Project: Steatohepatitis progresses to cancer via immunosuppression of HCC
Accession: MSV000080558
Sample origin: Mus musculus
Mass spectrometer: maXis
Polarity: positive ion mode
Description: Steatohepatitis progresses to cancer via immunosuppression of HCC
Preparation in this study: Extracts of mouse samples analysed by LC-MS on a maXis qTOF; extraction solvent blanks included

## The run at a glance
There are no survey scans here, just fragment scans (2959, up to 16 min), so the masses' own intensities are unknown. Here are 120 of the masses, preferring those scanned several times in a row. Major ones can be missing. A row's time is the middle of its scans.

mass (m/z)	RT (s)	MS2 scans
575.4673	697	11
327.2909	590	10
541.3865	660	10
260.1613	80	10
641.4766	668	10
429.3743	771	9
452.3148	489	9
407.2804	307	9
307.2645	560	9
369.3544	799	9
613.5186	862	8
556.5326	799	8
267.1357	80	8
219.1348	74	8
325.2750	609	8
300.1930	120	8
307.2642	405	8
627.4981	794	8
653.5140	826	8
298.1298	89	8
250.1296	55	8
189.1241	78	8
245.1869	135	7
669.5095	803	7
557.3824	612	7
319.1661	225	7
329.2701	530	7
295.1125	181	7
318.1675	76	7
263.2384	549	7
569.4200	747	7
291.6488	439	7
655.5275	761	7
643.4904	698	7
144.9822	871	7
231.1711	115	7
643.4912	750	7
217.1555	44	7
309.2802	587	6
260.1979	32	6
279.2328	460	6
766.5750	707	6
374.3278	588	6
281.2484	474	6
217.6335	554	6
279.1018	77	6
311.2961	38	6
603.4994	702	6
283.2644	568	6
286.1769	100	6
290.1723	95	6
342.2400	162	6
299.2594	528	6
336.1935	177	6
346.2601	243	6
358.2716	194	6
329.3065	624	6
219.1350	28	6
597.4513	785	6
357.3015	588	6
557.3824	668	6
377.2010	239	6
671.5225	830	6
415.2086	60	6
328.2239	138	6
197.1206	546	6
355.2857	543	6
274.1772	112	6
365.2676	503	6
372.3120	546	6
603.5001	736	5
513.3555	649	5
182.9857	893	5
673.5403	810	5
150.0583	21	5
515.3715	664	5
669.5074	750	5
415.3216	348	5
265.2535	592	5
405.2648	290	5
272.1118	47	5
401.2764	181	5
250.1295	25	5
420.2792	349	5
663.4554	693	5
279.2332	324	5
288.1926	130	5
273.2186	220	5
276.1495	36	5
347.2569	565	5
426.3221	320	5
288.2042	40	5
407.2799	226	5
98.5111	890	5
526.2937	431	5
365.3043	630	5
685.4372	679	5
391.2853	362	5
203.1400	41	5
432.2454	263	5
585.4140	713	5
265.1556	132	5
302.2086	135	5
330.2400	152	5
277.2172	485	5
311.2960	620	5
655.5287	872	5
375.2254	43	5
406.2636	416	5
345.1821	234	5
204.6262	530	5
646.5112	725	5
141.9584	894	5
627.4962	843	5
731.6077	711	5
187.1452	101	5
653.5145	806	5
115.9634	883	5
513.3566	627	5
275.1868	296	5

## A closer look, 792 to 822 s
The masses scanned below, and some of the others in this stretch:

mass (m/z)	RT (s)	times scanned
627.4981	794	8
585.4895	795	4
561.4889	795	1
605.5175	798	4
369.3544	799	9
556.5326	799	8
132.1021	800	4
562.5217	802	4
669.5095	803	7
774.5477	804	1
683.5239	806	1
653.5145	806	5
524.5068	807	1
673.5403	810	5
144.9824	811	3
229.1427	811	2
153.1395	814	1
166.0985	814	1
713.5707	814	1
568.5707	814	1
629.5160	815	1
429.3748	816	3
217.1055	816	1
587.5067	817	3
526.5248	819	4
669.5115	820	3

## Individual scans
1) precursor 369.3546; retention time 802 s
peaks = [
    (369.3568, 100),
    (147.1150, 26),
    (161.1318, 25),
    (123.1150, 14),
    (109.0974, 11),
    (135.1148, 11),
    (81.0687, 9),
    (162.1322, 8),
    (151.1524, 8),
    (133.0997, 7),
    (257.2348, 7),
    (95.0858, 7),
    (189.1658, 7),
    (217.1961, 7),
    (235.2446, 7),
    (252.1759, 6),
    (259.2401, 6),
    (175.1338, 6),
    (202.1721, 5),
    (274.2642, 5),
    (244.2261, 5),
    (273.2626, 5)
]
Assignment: Low-mass fragments fit 161.1318 C12H17+, 95.0858 C7H11+.

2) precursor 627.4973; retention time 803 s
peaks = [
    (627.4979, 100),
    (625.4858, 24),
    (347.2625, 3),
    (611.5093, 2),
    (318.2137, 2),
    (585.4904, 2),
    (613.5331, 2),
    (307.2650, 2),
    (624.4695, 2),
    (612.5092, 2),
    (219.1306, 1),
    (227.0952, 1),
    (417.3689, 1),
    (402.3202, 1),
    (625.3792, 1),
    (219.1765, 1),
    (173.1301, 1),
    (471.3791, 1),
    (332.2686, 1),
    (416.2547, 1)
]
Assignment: Ion formula probably C40H67O5+. This scan alone may not settle the call.

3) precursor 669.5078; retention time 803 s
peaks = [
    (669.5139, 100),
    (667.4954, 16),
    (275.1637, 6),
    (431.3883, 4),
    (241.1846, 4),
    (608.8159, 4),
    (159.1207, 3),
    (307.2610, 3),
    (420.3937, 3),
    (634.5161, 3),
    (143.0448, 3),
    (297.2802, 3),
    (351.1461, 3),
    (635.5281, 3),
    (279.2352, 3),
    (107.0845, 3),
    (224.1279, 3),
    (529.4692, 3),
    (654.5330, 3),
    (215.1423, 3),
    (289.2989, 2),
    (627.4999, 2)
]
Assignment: Low-mass fragments fit 143.0448 C5H7N2O3+, 107.0845 C8H11+.

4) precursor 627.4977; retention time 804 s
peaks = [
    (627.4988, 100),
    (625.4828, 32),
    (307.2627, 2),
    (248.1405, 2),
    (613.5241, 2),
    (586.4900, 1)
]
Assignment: Ion formula probably C40H67O5+. This scan alone may not settle the call.

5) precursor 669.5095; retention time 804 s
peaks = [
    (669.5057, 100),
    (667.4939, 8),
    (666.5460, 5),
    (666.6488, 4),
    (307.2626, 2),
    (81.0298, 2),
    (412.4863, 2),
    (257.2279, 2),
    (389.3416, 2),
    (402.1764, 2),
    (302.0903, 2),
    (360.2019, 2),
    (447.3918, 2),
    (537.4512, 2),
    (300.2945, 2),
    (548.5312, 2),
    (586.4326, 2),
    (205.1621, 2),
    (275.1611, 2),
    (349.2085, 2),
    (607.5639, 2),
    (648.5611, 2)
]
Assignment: Ion formula probably C42H69O6+. This scan alone may not settle the call.

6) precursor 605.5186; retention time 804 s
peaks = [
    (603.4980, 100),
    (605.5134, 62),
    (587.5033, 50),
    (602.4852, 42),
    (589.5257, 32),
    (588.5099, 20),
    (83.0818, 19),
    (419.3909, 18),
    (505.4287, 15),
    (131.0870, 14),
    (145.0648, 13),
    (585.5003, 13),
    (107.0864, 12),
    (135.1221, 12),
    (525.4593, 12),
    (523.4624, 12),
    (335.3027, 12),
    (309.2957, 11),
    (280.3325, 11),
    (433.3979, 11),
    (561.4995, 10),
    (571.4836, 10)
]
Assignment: Ion formula probably C38H69O5+. This scan alone may not settle the call.

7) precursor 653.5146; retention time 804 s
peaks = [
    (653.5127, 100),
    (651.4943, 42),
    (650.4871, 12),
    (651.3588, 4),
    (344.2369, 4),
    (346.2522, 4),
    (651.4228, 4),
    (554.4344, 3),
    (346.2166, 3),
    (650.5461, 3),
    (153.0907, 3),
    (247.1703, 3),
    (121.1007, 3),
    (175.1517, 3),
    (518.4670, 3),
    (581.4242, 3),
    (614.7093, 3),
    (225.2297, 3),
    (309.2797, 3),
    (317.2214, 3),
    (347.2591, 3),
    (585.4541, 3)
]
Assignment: Low-mass fragments fit 121.1007 C9H13+. Tentative formulas, best first: C34H73N2O7S+, score 0.09.

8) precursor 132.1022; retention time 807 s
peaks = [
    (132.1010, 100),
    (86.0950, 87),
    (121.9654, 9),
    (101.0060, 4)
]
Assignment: The ion is C6H14NO2+.

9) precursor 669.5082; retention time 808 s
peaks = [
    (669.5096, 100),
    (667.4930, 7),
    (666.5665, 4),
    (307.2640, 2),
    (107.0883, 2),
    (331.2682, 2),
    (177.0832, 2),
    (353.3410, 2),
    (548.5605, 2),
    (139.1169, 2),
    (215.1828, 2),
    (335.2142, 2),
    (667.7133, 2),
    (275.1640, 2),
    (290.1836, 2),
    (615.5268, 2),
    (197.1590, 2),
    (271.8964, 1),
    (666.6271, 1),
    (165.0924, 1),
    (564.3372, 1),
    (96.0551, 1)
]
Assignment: Ion formula probably C42H69O6+. This scan alone may not settle the call.

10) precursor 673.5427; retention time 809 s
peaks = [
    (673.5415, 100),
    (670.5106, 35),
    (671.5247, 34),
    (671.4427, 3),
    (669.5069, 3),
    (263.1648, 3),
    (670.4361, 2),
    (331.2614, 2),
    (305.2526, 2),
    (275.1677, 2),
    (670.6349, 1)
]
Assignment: Ion formula probably C42H73O6+.

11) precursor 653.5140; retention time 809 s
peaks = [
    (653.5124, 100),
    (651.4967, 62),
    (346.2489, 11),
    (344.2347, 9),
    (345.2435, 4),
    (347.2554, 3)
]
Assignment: Ion formula probably C40H70NaO5+. Another ion of the same compound would help confirm this.

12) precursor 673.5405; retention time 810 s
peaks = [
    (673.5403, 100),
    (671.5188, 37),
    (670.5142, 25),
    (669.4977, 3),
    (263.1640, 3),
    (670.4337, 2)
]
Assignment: Ion formula probably C42H73O6+. This scan alone may not settle the call.

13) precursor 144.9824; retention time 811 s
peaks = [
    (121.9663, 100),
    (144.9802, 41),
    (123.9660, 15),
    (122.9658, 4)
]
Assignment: Likely inorganic or metal-containing ion. Confidence 0.80.

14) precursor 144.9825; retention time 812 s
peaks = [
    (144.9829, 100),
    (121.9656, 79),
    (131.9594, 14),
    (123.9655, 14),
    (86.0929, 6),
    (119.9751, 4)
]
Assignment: Likely inorganic or metal-containing ion. Confidence 0.80.

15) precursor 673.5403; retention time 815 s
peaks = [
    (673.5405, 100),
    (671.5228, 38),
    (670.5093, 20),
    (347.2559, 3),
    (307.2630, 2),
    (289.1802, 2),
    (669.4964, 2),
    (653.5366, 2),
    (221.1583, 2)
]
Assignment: Ion formula probably C42H73O6+. This scan alone may not settle the call.

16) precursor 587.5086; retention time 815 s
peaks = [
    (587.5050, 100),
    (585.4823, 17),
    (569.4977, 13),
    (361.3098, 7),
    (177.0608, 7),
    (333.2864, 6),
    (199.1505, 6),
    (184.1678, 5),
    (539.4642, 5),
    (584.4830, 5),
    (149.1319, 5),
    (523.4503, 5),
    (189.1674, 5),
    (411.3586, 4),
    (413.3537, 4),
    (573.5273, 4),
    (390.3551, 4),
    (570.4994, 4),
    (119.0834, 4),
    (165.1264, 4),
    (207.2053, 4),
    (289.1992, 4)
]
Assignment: Low-mass fragments fit 149.1319 C11H17+.

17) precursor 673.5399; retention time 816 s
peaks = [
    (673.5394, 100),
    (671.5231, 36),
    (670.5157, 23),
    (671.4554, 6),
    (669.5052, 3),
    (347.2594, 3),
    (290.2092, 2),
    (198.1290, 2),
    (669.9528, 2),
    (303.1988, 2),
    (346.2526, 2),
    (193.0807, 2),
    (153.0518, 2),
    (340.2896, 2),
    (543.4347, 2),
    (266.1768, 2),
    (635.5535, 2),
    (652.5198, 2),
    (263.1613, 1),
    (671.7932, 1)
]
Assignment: Ion formula probably C42H73O6+. This scan alone may not settle the call.

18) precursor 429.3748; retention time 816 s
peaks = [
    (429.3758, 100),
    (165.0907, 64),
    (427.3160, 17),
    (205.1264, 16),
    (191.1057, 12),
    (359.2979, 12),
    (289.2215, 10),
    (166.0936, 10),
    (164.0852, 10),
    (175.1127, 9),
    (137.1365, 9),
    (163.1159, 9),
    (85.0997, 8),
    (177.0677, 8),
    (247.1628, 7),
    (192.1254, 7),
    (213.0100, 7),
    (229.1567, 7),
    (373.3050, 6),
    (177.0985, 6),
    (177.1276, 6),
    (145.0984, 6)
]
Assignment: Tentative formulas, best first: C29H49O2+, score 0.09.

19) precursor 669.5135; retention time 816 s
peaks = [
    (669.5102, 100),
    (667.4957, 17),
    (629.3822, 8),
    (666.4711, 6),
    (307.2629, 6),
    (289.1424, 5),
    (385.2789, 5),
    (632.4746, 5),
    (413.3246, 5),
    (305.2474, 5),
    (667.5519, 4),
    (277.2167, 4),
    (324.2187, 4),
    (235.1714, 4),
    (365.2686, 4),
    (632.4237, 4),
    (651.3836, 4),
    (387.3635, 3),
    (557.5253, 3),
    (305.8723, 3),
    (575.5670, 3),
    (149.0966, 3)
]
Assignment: Ion formula probably C42H69O6+. This scan alone may not settle the call.

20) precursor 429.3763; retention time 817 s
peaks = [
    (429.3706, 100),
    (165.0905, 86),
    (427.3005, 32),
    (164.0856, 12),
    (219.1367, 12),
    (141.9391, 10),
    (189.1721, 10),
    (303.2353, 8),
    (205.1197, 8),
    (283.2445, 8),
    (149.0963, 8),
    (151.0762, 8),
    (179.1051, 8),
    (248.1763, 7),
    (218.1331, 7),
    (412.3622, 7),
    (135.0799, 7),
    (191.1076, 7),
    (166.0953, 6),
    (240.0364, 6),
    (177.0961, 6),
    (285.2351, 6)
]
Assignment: The ion is C29H49O2+. Confidence 0.91. Class: Prenol lipids. This scan alone may not settle the call.
Assigned peaks:
- 135.0799: C9H11O+
- 149.0963: C10H13O+
- 165.0905: C10H13O2+
- 219.1367: C14H19O2+
- 429.3706: C29H49O2+ precursor

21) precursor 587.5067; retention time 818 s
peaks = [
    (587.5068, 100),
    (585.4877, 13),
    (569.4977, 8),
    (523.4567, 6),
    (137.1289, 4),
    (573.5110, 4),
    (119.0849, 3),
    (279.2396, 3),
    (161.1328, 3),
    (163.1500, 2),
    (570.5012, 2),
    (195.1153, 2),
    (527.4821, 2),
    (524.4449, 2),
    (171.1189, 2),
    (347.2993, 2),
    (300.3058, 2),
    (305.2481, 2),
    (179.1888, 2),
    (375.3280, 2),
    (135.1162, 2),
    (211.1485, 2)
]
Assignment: Losses from the precursor: C2H4O2 to 527.4821. Low-mass fragments fit 161.1328 C12H17+, 135.1162 C10H15+, 119.0849 C9H11+.

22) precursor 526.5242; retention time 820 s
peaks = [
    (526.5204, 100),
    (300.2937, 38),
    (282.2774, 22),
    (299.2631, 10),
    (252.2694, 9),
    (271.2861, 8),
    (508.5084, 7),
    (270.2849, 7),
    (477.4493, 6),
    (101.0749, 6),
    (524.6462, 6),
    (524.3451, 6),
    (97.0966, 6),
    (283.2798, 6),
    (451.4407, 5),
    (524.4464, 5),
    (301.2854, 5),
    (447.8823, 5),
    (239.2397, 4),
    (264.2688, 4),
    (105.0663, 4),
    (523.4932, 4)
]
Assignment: Unassigned.

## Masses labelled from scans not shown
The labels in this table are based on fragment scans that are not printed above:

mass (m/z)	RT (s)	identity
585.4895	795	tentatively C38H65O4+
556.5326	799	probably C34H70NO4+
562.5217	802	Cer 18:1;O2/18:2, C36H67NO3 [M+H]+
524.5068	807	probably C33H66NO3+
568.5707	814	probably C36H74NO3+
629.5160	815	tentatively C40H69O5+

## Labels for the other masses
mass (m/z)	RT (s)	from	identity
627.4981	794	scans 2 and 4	tentatively C40H67O5+
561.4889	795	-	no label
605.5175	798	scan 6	tentatively C38H69O5+
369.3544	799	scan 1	no label
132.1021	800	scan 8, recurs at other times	probably C6H14NO2+ (perhaps background, or a peak's tail)
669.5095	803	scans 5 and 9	tentatively C42H69O6+
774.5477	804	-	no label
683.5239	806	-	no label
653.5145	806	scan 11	tentatively C40H70NaO5+
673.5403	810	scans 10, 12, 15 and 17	tentatively C42H73O6+
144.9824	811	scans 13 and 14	probably an inorganic or metal-containing ion
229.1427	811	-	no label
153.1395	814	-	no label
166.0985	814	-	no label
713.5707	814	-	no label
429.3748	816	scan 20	probably C29H49O2+
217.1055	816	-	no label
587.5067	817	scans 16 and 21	no label
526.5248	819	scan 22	no label
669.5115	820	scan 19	tentatively C42H69O6+